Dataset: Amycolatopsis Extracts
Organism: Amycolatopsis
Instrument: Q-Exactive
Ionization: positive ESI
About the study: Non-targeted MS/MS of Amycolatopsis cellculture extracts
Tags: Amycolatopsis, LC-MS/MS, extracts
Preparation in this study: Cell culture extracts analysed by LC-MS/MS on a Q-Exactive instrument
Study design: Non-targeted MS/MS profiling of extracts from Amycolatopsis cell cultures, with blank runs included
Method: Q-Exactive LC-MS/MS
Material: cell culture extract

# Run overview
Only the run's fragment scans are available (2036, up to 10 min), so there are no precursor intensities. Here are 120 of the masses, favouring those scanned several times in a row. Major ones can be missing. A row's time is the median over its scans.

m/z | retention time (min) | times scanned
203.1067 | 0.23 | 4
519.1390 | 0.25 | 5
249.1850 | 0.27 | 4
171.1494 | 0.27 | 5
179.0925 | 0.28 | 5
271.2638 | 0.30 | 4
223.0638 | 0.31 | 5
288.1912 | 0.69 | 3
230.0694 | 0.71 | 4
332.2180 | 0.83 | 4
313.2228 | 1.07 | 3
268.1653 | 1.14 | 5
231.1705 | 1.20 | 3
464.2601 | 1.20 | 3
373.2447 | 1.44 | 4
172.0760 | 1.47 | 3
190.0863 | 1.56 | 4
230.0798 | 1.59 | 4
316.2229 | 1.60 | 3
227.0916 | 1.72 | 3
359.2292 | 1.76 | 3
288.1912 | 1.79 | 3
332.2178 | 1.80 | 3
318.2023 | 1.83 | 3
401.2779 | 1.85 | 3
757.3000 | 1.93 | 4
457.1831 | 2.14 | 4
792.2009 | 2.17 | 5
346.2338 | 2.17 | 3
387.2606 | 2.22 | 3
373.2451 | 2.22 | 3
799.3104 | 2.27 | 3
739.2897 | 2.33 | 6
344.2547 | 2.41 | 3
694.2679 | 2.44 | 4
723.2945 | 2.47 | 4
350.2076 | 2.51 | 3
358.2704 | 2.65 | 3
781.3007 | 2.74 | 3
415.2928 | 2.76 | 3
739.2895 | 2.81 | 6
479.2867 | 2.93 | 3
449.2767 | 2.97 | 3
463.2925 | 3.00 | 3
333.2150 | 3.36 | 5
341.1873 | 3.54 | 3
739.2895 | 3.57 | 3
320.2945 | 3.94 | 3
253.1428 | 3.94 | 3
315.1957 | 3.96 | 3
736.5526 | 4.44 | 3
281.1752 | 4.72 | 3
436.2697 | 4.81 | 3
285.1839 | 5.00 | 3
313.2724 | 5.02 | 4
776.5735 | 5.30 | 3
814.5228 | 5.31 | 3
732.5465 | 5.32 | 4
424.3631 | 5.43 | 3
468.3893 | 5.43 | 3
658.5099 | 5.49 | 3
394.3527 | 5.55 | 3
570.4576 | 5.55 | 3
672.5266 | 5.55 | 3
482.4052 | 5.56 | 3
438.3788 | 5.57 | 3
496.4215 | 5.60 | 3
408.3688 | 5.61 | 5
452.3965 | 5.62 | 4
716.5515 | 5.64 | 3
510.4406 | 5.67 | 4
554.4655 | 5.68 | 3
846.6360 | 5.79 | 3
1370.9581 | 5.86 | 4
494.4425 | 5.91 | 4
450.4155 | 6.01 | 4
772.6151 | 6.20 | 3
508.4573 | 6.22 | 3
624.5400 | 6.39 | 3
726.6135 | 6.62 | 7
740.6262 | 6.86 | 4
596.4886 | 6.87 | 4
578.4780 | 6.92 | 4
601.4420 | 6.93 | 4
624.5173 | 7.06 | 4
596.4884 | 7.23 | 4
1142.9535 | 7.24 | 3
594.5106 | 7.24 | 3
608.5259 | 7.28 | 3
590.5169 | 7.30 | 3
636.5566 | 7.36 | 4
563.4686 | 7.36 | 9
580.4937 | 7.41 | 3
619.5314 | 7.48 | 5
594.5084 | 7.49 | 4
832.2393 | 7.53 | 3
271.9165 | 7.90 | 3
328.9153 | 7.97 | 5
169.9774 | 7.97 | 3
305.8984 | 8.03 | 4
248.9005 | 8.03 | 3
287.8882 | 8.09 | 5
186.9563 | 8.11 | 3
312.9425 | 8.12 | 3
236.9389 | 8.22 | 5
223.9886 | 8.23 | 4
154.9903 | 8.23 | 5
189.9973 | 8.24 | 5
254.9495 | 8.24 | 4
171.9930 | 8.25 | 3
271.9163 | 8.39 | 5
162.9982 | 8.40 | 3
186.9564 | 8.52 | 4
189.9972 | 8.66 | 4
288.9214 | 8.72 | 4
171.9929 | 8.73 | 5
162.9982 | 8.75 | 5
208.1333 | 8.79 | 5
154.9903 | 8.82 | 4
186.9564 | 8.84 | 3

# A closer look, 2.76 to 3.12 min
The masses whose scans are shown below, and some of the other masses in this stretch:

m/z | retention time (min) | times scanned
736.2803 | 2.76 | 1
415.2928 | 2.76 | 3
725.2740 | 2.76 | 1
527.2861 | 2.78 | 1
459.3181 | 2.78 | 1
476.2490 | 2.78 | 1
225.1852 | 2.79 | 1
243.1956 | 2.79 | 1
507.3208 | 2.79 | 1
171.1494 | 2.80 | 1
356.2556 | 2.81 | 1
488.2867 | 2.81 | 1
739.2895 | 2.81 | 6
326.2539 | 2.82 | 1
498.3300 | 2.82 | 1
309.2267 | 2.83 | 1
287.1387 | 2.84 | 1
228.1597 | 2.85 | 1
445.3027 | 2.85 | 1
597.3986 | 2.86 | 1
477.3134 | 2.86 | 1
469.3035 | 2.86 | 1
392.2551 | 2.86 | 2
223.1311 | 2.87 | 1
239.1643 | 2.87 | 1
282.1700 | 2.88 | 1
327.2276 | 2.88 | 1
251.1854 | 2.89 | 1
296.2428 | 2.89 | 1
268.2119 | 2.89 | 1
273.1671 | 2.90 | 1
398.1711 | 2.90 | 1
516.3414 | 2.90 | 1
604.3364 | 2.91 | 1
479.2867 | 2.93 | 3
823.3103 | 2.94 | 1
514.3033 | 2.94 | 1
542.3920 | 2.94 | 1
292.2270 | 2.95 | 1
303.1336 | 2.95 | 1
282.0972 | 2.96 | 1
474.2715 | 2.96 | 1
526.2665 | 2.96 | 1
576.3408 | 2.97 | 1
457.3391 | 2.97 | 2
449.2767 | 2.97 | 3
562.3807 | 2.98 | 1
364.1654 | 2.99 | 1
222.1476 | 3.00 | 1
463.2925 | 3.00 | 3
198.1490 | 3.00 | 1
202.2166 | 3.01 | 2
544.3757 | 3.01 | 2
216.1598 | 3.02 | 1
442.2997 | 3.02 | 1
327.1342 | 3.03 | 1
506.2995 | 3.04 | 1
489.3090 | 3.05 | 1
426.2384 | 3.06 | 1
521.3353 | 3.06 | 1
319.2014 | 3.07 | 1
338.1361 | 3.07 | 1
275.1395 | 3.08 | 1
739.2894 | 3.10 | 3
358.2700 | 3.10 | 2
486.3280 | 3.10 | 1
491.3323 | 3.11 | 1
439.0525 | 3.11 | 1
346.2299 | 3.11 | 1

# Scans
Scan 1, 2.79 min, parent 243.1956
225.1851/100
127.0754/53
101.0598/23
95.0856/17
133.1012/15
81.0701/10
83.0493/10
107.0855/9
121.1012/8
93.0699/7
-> C14H27O3+; most likely C14H26O3 as [M+H]+. No structure assigned.
Assigned peaks: 225.1851 = C14H25O2+ (H2O lost) | 133.1012 = C10H13+ | 127.0754 = C7H11O2+ (C7H16O lost) | 121.1012 = C9H13+ | 107.0855 = C8H11+ | 101.0598 = C5H9O2+ (C9H18O lost) | 95.0856 = C7H11+ (C7H16O3 lost) | 93.0699 = C7H9+ | 83.0493 = C5H7O+ (C9H20O2 lost) | 81.0701 = C6H9+ (C8H18O3 lost)

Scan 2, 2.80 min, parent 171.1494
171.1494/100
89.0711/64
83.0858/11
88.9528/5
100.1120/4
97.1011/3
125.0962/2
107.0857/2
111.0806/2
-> Ion formula C9H19N2O+; adduct and structure open. May be an in-source fragment.
Assigned peaks: 171.1494 = C9H19N2O+ (precursor) | 100.1120 = C6H14N+ (C3H5NO lost) | 97.1011 = C7H13+ (C2H6N2O lost) | 89.0711 = C3H9N2O+ (C6H10 lost) | 83.0858 = C6H11+ (C3H8N2O lost)

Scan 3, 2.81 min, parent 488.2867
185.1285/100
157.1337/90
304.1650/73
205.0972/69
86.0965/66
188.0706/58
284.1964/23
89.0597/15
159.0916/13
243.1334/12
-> C25H38N5O5+; most likely C25H37N5O5 as [M+H]+. No structure assigned.
Assigned peaks: 304.1650 = C16H22N3O3+ (C9H16N2O2 lost) | 284.1964 = C14H26N3O3+ | 243.1334 = C11H19N2O4+ | 205.0972 = C11H13N2O2+ | 188.0706 = C11H10NO2+ | 185.1285 = C9H17N2O2+ | 159.0916 = C10H11N2+ | 157.1337 = C8H17N2O+ | 86.0965 = C5H12N+

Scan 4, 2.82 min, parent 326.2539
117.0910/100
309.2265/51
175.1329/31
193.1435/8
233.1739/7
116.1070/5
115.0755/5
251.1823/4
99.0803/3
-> Tentatively PPG (5), CC(O)COC(C)COC(C)COC(C)COC(C)CO or a related isomer (C15H32O6, [M+NH4]+).
Assigned peaks: 309.2265 = C15H33O6+ (NH3 lost) | 233.1739 = C12H25O4+ | 193.1435 = C9H21O4+ (C6H15NO2 lost) | 175.1329 = C9H19O3+ | 117.0910 = C6H13O2+ | 115.0755 = C6H11O2+
Chance of each structure for C15H32O6 [M+NH4]+: PPG (5), CC(O)COC(C)COC(C)COC(C)COC(C)CO 33% | OCCCOCCCOCCCOCCCOCCCO 22% | CC(O)COCC(C)OCC(C)OCC(C)OCC(C)O (in silico) 6% | CC(O)COC(C)COCC(C)OCC(C)OCC(C)O 4% | CC(O)COCC(C)OC(C)COCC(C)OC(C)CO 3% | none of these 32%

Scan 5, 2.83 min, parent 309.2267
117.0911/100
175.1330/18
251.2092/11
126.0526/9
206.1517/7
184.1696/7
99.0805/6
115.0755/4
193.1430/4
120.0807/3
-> Comes out with scan 4, and together they fit one molecule, C15H32O6, as [M+NH4]+ there and [M+H]+ here. That would make the ion C15H33O6+.
Assigned peaks: 175.1330 = C9H19O3+ (C6H14O3 lost) | 117.0911 = C6H13O2+ (C9H20O4 lost) | 115.0755 = C6H11O2+ | 99.0805 = C6H11O+
Chance of each structure for C15H32O6 [M+H]+: PPG (5), CC(O)COC(C)COC(C)COC(C)COC(C)CO 20% | OCCCOCCCOCCCOCCCOCCCO 10% | CC(O)COCC(C)OC(C)COCC(C)OC(C)CO 8% | CC(O)COC(C)COCC(C)OCC(C)OCC(C)O 5% | CC(O)COCC(C)OCC(C)OCC(C)OCC(C)O (in silico) 3% | none of these 54%

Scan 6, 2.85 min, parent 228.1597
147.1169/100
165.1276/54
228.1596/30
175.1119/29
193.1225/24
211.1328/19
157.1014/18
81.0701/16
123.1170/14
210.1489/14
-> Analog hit: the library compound | NC(CCCCCC(=O)O)CCCCC(=O)O | [M+H]+ | delta -18.0106 | -H2O. Ion formula C12H22NO3+. Likely change: water lost: an anhydro form, or an in-source dehydration ion of the same compound. Treat the relationship as a lead only.
Assigned peaks: 228.1596 = C12H22NO3+ (precursor) | 211.1328 = C12H19O3+ (NH3 lost) | 193.1225 = C12H17O2+ (H2O + NH3 lost) | 175.1119 = C12H15O+ (2 H2O + NH3 lost) | 165.1276 = C11H17O+ (CH5NO2 lost) | 157.1014 = C12H13+ | 147.1169 = C11H15+ | 123.1170 = C9H15+ (C3H7NO3 lost) | 81.0701 = C6H9+ (C6H13NO3 lost)

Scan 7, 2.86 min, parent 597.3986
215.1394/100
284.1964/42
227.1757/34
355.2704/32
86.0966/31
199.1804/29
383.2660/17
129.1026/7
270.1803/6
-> Small ions: 129.1026 C6H13N2O+, 86.0966 C5H12N+. Commonly read as 86.0966 (leucine or isoleucine immonium), though other structures fit.

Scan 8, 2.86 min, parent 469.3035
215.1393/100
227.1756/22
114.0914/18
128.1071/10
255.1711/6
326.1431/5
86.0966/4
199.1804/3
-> C23H41N4O6+; most likely C23H40N4O6 as [M+H]+. No structure assigned.
Assigned peaks: 255.1711 = C13H23N2O3+ | 227.1756 = C12H23N2O2+ | 215.1393 = C10H19N2O3+ | 128.1071 = C7H14NO+ | 114.0914 = C6H12NO+

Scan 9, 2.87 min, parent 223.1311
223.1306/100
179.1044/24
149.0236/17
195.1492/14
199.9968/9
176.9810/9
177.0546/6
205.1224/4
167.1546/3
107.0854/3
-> Small ions: 107.0854 C8H11+.

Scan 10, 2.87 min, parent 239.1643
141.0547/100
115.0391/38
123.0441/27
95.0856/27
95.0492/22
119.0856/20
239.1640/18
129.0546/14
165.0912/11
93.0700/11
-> Ion formula C14H23O3+; adduct and structure open.
Assigned peaks: 239.1640 = C14H23O3+ (precursor) | 165.0912 = C10H13O2+ (C4H10O lost) | 141.0547 = C7H9O3+ (C7H14 lost) | 129.0546 = C6H9O3+ (C8H14 lost) | 123.0441 = C7H7O2+ (C7H16O lost) | 119.0856 = C9H11+ (C5H12O3 lost) | 115.0391 = C5H7O3+ (C9H16 lost) | 95.0856 = C7H11+ (C7H12O3 lost) | 95.0492 = C6H7O+ (C8H16O2 lost) | 93.0700 = C7H9+ (C7H14O3 lost)

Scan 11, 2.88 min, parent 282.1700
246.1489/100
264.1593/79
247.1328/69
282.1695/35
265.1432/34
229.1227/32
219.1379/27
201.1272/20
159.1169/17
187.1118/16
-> C15H23NO4, seen as [M+H]+. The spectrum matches Cycloheximide, CC1CC(C)C(=O)C(C(O)CC2CC(=O)NC(=O)C2)C1 (MSI level 2).
Assigned peaks: 282.1695 = C15H24NO4+ (precursor) | 265.1432 = C15H21O4+ (NH3 lost) | 264.1593 = C15H22NO3+ (H2O lost) | 247.1328 = C15H19O3+ (H2O + NH3 lost) | 246.1489 = C15H20NO2+ (2 H2O lost) | 229.1227 = C15H17O2+ (2 H2O + NH3 lost) | 219.1379 = C14H19O2+ (CH5NO2 lost) | 201.1272 = C14H17O+ | 187.1118 = C13H15O+ | 159.1169 = C12H15+ (C3H9NO4 lost)

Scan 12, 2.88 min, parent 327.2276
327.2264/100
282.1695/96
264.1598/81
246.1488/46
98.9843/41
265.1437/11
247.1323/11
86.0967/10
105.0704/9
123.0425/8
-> Tentative composition C17H31N2O4+.
Assigned peaks: 327.2264 = C17H31N2O4+ (precursor) | 282.1695 = C15H24NO4+ (C2H7N lost) | 264.1598 = C15H22NO3+ | 246.1488 = C15H20NO2+ | 105.0704 = C8H9+ | 86.0967 = C5H12N+

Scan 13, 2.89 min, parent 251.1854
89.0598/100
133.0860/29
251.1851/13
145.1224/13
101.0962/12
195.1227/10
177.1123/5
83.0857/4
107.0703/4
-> Level 2: Tetraethyleneglycol monobutyl ether | C12H26O5 | [M+H]+ | CCCCOCCOCCOCCOCCO.
Assigned peaks: 251.1851 = C12H27O5+ (precursor) | 195.1227 = C8H19O5+ (C4H8 lost) | 177.1123 = C8H17O4+ (C4H10O lost) | 145.1224 = C8H17O2+ (C4H10O3 lost) | 133.0860 = C6H13O3+ (C6H14O2 lost) | 107.0703 = C4H11O3+ (C8H16O2 lost) | 101.0962 = C6H13O+ (C6H14O4 lost) | 89.0598 = C4H9O2+ (C8H18O3 lost) | 83.0857 = C6H11+

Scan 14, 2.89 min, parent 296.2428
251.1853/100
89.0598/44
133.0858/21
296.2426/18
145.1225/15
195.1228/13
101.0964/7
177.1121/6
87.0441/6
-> C14H34NO5+; most likely C14H30O5 as [M+NH4]+. No structure assigned.
Assigned peaks: 296.2426 = C14H34NO5+ (precursor) | 251.1853 = C12H27O5+ (C2H7N lost) | 195.1228 = C8H19O5+ (C6H15N lost) | 145.1225 = C8H17O2+ | 133.0858 = C6H13O3+ | 101.0964 = C6H13O+ | 89.0598 = C4H9O2+ | 87.0441 = C4H7O2+
Chance of each structure for C14H30O5 [M+NH4]+: 1-[2-[2-[2-(2-ethoxyethoxy)ethoxy]ethoxy]ethoxy]butane, CCCCOCCOCCOCCOCCOCC 36% | none of these 64%

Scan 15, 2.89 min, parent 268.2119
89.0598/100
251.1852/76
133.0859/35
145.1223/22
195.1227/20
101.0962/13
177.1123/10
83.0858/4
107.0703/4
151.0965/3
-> Comes out with scan 13, and together they fit one molecule, C12H26O5, as [M+H]+ there and [M+NH4]+ here. Tetraethyleneglycol monobutyl ether, CCCCOCCOCCOCCOCCO; C12H26O5, [M+NH4]+. No standard was run.
Assigned peaks: 251.1852 = C12H27O5+ (NH3 lost) | 195.1227 = C8H19O5+ (C4H11N lost) | 145.1223 = C8H17O2+ | 133.0859 = C6H13O3+ | 101.0962 = C6H13O+ | 89.0598 = C4H9O2+
Chance of each structure for C12H26O5 [M+NH4]+: Tetraethyleneglycol monobutyl ether, CCCCOCCOCCOCCOCCO 92% | none of these 8%

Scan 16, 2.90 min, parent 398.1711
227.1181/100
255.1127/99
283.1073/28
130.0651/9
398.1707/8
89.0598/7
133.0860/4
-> C21H24N3O5+; most likely C21H23N3O5 as [M+H]+. No structure assigned. Class: Carboxylic acids and derivatives.
Assigned peaks: 398.1707 = C21H24N3O5+ (precursor) | 283.1073 = C16H15N2O3+ (C5H9NO2 lost) | 255.1127 = C15H15N2O2+ (C6H9NO3 lost) | 227.1181 = C14H15N2O+ (C7H9NO4 lost) | 130.0651 = C9H8N+

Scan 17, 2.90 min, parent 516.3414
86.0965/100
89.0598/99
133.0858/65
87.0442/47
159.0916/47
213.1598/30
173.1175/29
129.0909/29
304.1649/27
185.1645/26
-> Small ions: 173.1175 C9H17O3+, 159.0916 C10H11N2+, 89.0598 C4H9O2+, 87.0442 C4H7O2+, 86.0965 C5H12N+. Commonly read as 159.0916 (tryptophan immonium), 89.0598 (polyethylene glycol unit), 86.0965 (leucine or isoleucine immonium), though other structures fit.

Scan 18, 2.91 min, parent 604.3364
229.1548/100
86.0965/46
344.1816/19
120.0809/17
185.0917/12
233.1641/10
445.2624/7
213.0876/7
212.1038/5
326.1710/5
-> C30H46N5O8+; most likely C30H45N5O8 as [M+H]+. No structure assigned. Class: Polypeptides.
Assigned peaks: 344.1816 = C15H26N3O6+ | 326.1710 = C15H24N3O5+ | 233.1641 = C14H21N2O+ | 229.1548 = C11H21N2O3+ | 213.0876 = C9H13N2O4+ | 212.1038 = C9H14N3O3+ | 185.0917 = C8H13N2O3+ | 120.0809 = C8H10N+ | 86.0965 = C5H12N+

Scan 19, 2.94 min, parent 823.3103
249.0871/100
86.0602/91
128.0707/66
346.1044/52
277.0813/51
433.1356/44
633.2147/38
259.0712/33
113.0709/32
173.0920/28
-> Small ions: 173.0920 C7H13N2O3+, 128.0707 C6H10NO2+, 113.0709 C5H9N2O+, 86.0602 C4H8NO+.

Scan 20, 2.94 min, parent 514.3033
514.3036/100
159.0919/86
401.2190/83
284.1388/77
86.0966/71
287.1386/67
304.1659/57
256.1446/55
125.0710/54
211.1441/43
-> C27H40N5O5+; most likely C27H39N5O5 as [M+H]+. No structure assigned.
Assigned peaks: 514.3036 = C27H40N5O5+ (precursor) | 401.2190 = C21H29N4O4+ (C6H11NO lost) | 304.1659 = C16H22N3O3+ | 287.1386 = C16H19N2O3+ | 284.1388 = C16H18N3O2+ | 256.1446 = C15H18N3O+ | 211.1441 = C11H19N2O2+ | 159.0919 = C10H11N2+ | 125.0710 = C6H9N2O+ | 86.0966 = C5H12N+

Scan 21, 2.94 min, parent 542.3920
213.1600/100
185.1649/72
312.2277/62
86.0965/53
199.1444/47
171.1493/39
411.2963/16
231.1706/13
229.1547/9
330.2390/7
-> C27H52N5O6+; most likely C27H51N5O6 as [M+H]+. No structure assigned.
Assigned peaks: 411.2963 = C21H39N4O4+ (C6H13NO2 lost) | 330.2390 = C16H32N3O4+ | 312.2277 = C16H30N3O3+ | 231.1706 = C11H23N2O3+ | 229.1547 = C11H21N2O3+ | 213.1600 = C11H21N2O2+ | 199.1444 = C10H19N2O2+ | 185.1649 = C10H21N2O+ | 171.1493 = C9H19N2O+ | 86.0965 = C5H12N+

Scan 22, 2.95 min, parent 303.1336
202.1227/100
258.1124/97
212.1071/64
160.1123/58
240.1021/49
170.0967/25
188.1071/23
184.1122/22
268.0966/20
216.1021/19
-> C16H19N2O4+; most likely C16H18N2O4 as [M+H]+. No structure assigned.
Assigned peaks: 268.0966 = C16H14NO3+ (H2O + NH3 lost) | 258.1124 = C15H16NO3+ (CH3NO lost) | 240.1021 = C15H14NO2+ (CH5NO2 lost) | 216.1021 = C13H14NO2+ (C3H5NO2 lost) | 212.1071 = C14H14NO+ (C2H5NO3 lost) | 202.1227 = C13H16NO+ (C3H3NO3 lost) | 188.1071 = C12H14NO+ (C4H5NO3 lost) | 184.1122 = C13H14N+ (C3H5NO4 lost) | 170.0967 = C12H12N+ (C4H7NO4 lost) | 160.1123 = C11H14N+ (C5H5NO4 lost)

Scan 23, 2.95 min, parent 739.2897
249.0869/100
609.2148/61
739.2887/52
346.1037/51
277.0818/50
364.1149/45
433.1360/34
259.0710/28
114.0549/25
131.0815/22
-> Tentatively Amychelin, O=CN(O)CCCC(NC(=O)C(CO)NC(=O)C(CO)NC(=O)C(CO)NC(=O)C1COC(c2ccccc2O)=N1)C(=O)NC1CCCN(O)C1=O or a related isomer (C30H42N8O14, [M+H]+). Class: Carboxylic acids and derivatives.
Assigned peaks: 739.2887 = C30H43N8O14+ (precursor) | 277.0818 = C13H13N2O5+ | 259.0710 = C13H11N2O4+ | 249.0869 = C12H13N2O4+ | 131.0815 = C5H11N2O2+ | 114.0549 = C5H8NO2+
Chance of each structure for C30H42N8O14 [M+H]+: Amychelin, O=CN(O)CCCC(NC(=O)C(CO)NC(=O)C(CO)NC(=O)C(CO)NC(=O)C1COC(c2ccccc2O)=N1)C(=O)NC1CCCN(O)C1=O 42% | none of these 58%

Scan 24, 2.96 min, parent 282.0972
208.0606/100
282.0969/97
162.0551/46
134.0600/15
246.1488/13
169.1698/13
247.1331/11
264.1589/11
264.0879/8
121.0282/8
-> C13H16NO6+; most likely C13H15NO6 as [M+H]+. No structure assigned.
Assigned peaks: 282.0969 = C13H16NO6+ (precursor) | 264.0879 = C13H14NO5+ (H2O lost) | 208.0606 = C10H10NO4+ (C3H6O2 lost) | 162.0551 = C9H8NO2+ (C4H8O4 lost) | 134.0600 = C8H8NO+ (C5H8O5 lost) | 121.0282 = C7H5O2+ (C6H11NO4 lost)
Chance of each structure for C13H15NO6 [M+H]+: CCOC(=O)CN1CC23C=CC(O2)C(C(=O)O)C3C1=O 20% | CCOC(=O)C1(O)C(O)=Nc2cc(OC)cc(OC)c21 7% | none of these 73%

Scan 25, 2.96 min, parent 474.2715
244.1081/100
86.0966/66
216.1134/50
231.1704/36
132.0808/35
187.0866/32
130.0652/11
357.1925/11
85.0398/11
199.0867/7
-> C24H36N5O5+; most likely C24H35N5O5 as [M+H]+. No structure assigned. Class: Polypeptides.
Assigned peaks: 357.1925 = C19H25N4O3+ (C5H11NO2 lost) | 244.1081 = C13H14N3O2+ | 231.1704 = C11H23N2O3+ | 216.1134 = C12H14N3O+ | 199.0867 = C12H11N2O+ | 187.0866 = C11H11N2O+ | 132.0808 = C9H10N+ | 130.0652 = C9H8N+ | 86.0966 = C5H12N+ | 85.0398 = C3H5N2O+
Chance of each structure for C24H35N5O5 [M+H]+: CC(C)CC(NC(=O)C(Cc1c[nH]c2ccccc12)NC(=O)CN)C(=O)NC(C(=O)O)C(C)C (in silico) 10% | CCC(C)C(NC(=O)C(Cc1c[nH]c2ccccc12)NC(=O)CN)C(=O)NC(C(=O)O)C(C)C (in silico) 3% | none of these 87%

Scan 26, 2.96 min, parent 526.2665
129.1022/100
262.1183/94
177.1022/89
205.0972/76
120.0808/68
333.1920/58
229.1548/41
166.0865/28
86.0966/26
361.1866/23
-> C27H36N5O6+; most likely C27H35N5O6 as [M+H]+. No structure assigned.
Assigned peaks: 361.1866 = C18H25N4O4+ (C9H11NO2 lost) | 333.1920 = C17H25N4O3+ (C10H11NO3 lost) | 262.1183 = C13H16N3O3+ | 229.1548 = C11H21N2O3+ | 205.0972 = C11H13N2O2+ | 177.1022 = C10H13N2O+ | 166.0865 = C9H12NO2+ | 129.1022 = C6H13N2O+ | 120.0808 = C8H10N+ | 86.0966 = C5H12N+
Chance of each structure for C27H35N5O6 [M+H]+: CC(C)C(NC(=O)CNC(=O)C(Cc1ccccc1)NC(=O)CN)C(=O)NC(Cc1ccccc1)C(=O)O (in silico) 18% | none of these 82%

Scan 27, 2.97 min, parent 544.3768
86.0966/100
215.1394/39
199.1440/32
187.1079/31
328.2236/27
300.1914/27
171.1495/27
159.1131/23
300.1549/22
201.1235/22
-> Small ions: 171.1495 C9H19N2O+, 159.1131 C7H15N2O2+, 86.0966 C5H12N+. Commonly read as 86.0966 (leucine or isoleucine immonium), though other structures fit.

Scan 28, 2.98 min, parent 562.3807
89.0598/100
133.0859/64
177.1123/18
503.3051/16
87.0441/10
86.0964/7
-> C25H56NO12+; most likely C25H52O12 as [M+NH4]+. No structure assigned.
Assigned peaks: 503.3051 = C22H47O12+ (C3H9N lost) | 177.1123 = C8H17O4+ | 133.0859 = C6H13O3+ | 89.0598 = C4H9O2+ | 87.0441 = C4H7O2+
Chance of each structure for C25H52O12 [M+NH4]+: CC(C)OCCOCCOCCOCCOCCOCCOCCOCCOCCOCCOCCO 6% | CCOCCOCCOCCOCCOCCOCCOCCOCCOCCOCCOCCOC 5% | CC(COCCOCCOCCOCCOCCO)OCC(C)OCC(C)OCCOCCOCCO (in silico) 4% | none of these 85%

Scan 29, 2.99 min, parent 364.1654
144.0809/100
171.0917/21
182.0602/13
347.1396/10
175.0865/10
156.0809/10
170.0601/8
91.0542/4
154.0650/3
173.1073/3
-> C21H22N3O3+; most likely C21H21N3O3 as [M+H]+. No structure assigned. Class: Carboxylic acids and derivatives.
Assigned peaks: 347.1396 = C21H19N2O3+ (NH3 lost) | 182.0602 = C12H8NO+ (C9H14N2O2 lost) | 175.0865 = C10H11N2O+ (C11H11NO2 lost) | 171.0917 = C11H11N2+ (C10H11NO3 lost) | 170.0601 = C11H8NO+ (C10H14N2O2 lost) | 156.0809 = C11H10N+ | 144.0809 = C10H10N+ | 91.0542 = C7H7+
Chance of each structure for C21H21N3O3 [M+H]+: O=C(O)C(Cc1ccccc1)NC(=O)C1Cc2c([nH]c3ccccc23)CN1 (in silico) 15% | O=C(O)C(Cc1ccccc1)NC(=O)N1CCc2c([nH]c3ccccc23)C1 4% | none of these 81%

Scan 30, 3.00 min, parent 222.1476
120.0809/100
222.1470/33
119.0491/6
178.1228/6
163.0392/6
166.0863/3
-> Tentative composition C13H20NO2+. The call may need more than this one scan.
Assigned peaks: 222.1470 = C13H20NO2+ (precursor) | 178.1228 = C11H16NO+ (C2H4O lost) | 120.0809 = C8H10N+ (C5H10O2 lost) | 119.0491 = C8H7O+ (C5H13NO lost)

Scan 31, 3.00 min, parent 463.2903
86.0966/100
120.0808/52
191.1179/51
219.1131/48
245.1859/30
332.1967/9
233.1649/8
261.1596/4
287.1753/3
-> C24H39N4O5+; most likely C24H38N4O5 as [M+H]+. No structure assigned.
Assigned peaks: 332.1967 = C18H26N3O3+ (C6H13NO2 lost) | 261.1596 = C15H21N2O2+ | 245.1859 = C12H25N2O3+ | 233.1649 = C14H21N2O+ | 219.1131 = C12H15N2O2+ | 191.1179 = C11H15N2O+ | 120.0808 = C8H10N+ | 86.0966 = C5H12N+
Chance of each structure for C24H38N4O5 [M+H]+: CC(C)CC(NC(=O)C(CC(C)C)NC(=O)C(Cc1ccccc1)NC(=O)C(C)N)C(=O)O (in silico) 14% | CCC(C)C(NC(=O)C(CC(C)C)NC(=O)C(Cc1ccccc1)NC(=O)C(C)N)C(=O)O (in silico) 4% | none of these 82%

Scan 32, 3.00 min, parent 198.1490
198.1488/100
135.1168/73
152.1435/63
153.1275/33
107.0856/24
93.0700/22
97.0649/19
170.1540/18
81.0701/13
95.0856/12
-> Ion formula C11H20NO2+; adduct and structure open.
Assigned peaks: 198.1488 = C11H20NO2+ (precursor) | 170.1540 = C10H20NO+ (CO lost) | 153.1275 = C10H17O+ (CH3NO lost) | 152.1435 = C10H18N+ (CH2O2 lost) | 135.1168 = C10H15+ (CH5NO2 lost) | 107.0856 = C8H11+ (C3H9NO2 lost) | 97.0649 = C6H9O+ (C5H11NO lost) | 95.0856 = C7H11+ (C4H9NO2 lost) | 93.0700 = C7H9+ (C4H11NO2 lost) | 81.0701 = C6H9+ (C5H11NO2 lost)

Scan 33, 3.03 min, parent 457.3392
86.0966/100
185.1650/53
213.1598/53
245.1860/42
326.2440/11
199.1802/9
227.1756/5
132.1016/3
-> C23H45N4O5+; most likely C23H44N4O5 as [M+H]+. No structure assigned.
Assigned peaks: 326.2440 = C17H32N3O3+ (C6H13NO2 lost) | 245.1860 = C12H25N2O3+ | 227.1756 = C12H23N2O2+ | 213.1598 = C11H21N2O2+ | 199.1802 = C11H23N2O+ | 185.1650 = C10H21N2O+ | 86.0966 = C5H12N+

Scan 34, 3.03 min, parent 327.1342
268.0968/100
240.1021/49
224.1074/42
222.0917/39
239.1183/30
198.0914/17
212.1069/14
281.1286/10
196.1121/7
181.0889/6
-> C18H19N2O4+; most likely C18H18N2O4 as [M+H]+. No structure assigned.
Assigned peaks: 281.1286 = C17H17N2O2+ (CH2O2 lost) | 268.0968 = C16H14NO3+ (C2H5NO lost) | 240.1021 = C15H14NO2+ (C3H5NO2 lost) | 239.1183 = C15H15N2O+ (C3H4O3 lost) | 224.1074 = C15H14NO+ (C3H5NO3 lost) | 222.0917 = C15H12NO+ (C3H7NO3 lost) | 212.1069 = C14H14NO+ (C4H5NO3 lost) | 198.0914 = C13H12NO+ (C5H7NO3 lost) | 196.1121 = C14H14N+ (C4H5NO4 lost)

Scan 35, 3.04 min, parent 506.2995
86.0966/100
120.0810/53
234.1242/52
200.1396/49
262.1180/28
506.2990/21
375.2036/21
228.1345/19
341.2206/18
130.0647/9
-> Small ions: 130.0647 C9H8N+, 120.0810 C8H10N+, 86.0966 C5H12N+. Commonly read as 120.0810 (phenylalanine immonium), 86.0966 (leucine or isoleucine immonium), though other structures fit.

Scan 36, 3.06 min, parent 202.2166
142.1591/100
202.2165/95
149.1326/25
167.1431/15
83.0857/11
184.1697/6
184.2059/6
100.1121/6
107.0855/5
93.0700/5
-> C12H28NO+; most likely C12H27NO as [M+H]+. No structure assigned.
Assigned peaks: 202.2165 = C12H28NO+ (precursor) | 184.2059 = C12H26N+ (H2O lost) | 142.1591 = C9H20N+ (C3H8O lost) | 100.1121 = C6H14N+ (C6H14O lost) | 83.0857 = C6H11+

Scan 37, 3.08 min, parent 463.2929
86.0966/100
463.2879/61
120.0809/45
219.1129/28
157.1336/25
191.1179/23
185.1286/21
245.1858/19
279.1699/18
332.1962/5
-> Small ions: 120.0809 C8H10N+, 86.0966 C5H12N+. Commonly read as 120.0809 (phenylalanine immonium), 86.0966 (leucine or isoleucine immonium), though other structures fit. Tentative formulas, best first: C24H39N4O5+ 0.09.

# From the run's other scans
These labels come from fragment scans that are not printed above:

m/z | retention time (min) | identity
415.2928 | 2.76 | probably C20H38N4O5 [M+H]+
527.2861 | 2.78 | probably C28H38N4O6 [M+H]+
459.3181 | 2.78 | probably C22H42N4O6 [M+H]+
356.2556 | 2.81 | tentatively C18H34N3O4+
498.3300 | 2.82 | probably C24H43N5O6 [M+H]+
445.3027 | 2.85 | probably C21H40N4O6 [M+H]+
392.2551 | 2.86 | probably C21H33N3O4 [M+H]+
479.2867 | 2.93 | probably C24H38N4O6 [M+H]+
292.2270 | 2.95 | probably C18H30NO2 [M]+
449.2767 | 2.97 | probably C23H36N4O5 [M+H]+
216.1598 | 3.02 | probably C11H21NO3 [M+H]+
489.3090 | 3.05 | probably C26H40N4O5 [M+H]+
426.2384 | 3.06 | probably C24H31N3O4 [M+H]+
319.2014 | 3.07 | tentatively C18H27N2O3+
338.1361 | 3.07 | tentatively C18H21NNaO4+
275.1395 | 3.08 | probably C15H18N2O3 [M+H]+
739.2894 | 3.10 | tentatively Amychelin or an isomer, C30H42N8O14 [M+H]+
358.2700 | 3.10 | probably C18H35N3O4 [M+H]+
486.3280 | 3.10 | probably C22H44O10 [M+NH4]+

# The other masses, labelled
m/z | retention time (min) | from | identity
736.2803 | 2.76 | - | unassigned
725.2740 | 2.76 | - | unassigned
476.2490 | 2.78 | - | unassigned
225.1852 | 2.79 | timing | probably [M+H-H2O]+ of the molecule that gives 243.1956 (C14H26O3)
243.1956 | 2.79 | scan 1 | probably C14H26O3 [M+H]+
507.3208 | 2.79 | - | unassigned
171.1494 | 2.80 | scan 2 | C9H19N2O+
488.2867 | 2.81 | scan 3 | probably C25H37N5O5 [M+H]+
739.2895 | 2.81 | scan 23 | tentatively Amychelin or an isomer, C30H42N8O14 [M+H]+
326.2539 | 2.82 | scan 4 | tentatively PPG (5) or an isomer, C15H32O6 [M+NH4]+, usually a lab contaminant
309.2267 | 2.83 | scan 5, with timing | probably [M+H]+ of the molecule that gives 326.2539 (tentatively PPG (5) or an isomer), usually a lab contaminant
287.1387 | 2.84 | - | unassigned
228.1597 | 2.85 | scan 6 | C12H22NO3+
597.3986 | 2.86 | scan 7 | unassigned
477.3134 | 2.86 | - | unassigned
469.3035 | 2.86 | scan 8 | probably C23H40N4O6 [M+H]+
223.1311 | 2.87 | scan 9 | unassigned
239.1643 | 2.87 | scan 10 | C14H23O3+
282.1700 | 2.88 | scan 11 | putatively Cycloheximide, C15H23NO4 [M+H]+
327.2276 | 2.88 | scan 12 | tentatively C17H31N2O4+
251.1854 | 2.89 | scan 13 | putatively Tetraethyleneglycol monobutyl ether, C12H26O5 [M+H]+, usually a lab contaminant
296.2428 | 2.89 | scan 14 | probably C14H30O5 [M+NH4]+
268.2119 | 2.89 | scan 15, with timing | probably [M+NH4]+ of the molecule that gives 251.1854 (putatively Tetraethyleneglycol monobutyl ether), usually a lab contaminant
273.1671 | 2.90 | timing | probably [M+Na]+ of the molecule that gives 251.1854 (putatively Tetraethyleneglycol monobutyl ether), usually a lab contaminant
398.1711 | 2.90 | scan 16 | probably C21H23N3O5 [M+H]+
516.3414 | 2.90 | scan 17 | unassigned
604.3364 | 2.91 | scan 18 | probably C30H45N5O8 [M+H]+
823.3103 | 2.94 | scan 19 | unassigned
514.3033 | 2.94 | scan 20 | probably C27H39N5O5 [M+H]+
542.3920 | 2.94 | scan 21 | probably C27H51N5O6 [M+H]+
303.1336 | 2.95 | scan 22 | probably C16H18N2O4 [M+H]+
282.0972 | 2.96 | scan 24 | probably C13H15NO6 [M+H]+
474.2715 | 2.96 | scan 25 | probably C24H35N5O5 [M+H]+
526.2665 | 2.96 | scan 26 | probably C27H35N5O6 [M+H]+
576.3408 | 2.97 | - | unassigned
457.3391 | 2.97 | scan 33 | probably C23H44N4O5 [M+H]+
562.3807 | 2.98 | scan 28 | probably C25H52O12 [M+NH4]+
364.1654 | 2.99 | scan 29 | probably C21H21N3O3 [M+H]+
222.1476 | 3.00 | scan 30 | tentatively C13H20NO2+
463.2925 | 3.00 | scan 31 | probably C24H38N4O5 [M+H]+
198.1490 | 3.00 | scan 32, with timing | probably [M+H-H2O]+ of the molecule that gives 216.1598 (C11H21NO3)
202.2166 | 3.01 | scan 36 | probably C12H27NO [M+H]+
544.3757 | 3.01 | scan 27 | unassigned
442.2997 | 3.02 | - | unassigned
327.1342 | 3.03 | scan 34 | probably C18H18N2O4 [M+H]+
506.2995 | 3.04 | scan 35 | unassigned
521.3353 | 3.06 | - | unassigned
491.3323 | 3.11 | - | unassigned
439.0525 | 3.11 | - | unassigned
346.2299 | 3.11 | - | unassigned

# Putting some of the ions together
- At 2.79 min, 2 masses probably come from one molecule, C14H26O3: 243.1956 [M+H]+ and 225.1852 [M+H-H2O]+.
- At 2.82 min, 2 masses probably come from one molecule, tentatively PPG (5) or an isomer (C15H32O6), usually a lab contaminant: 326.2539 [M+NH4]+ and 309.2267 [M+H]+.
- At 2.89 min, 3 masses probably come from one molecule, putatively Tetraethyleneglycol monobutyl ether (C12H26O5), usually a lab contaminant: 251.1854 [M+H]+, 273.1671 [M+Na]+ and 268.2119 [M+NH4]+.
- At 3.02 min, 2 masses probably come from one molecule, C11H21NO3: 216.1598 [M+H]+ and 198.1490 [M+H-H2O]+.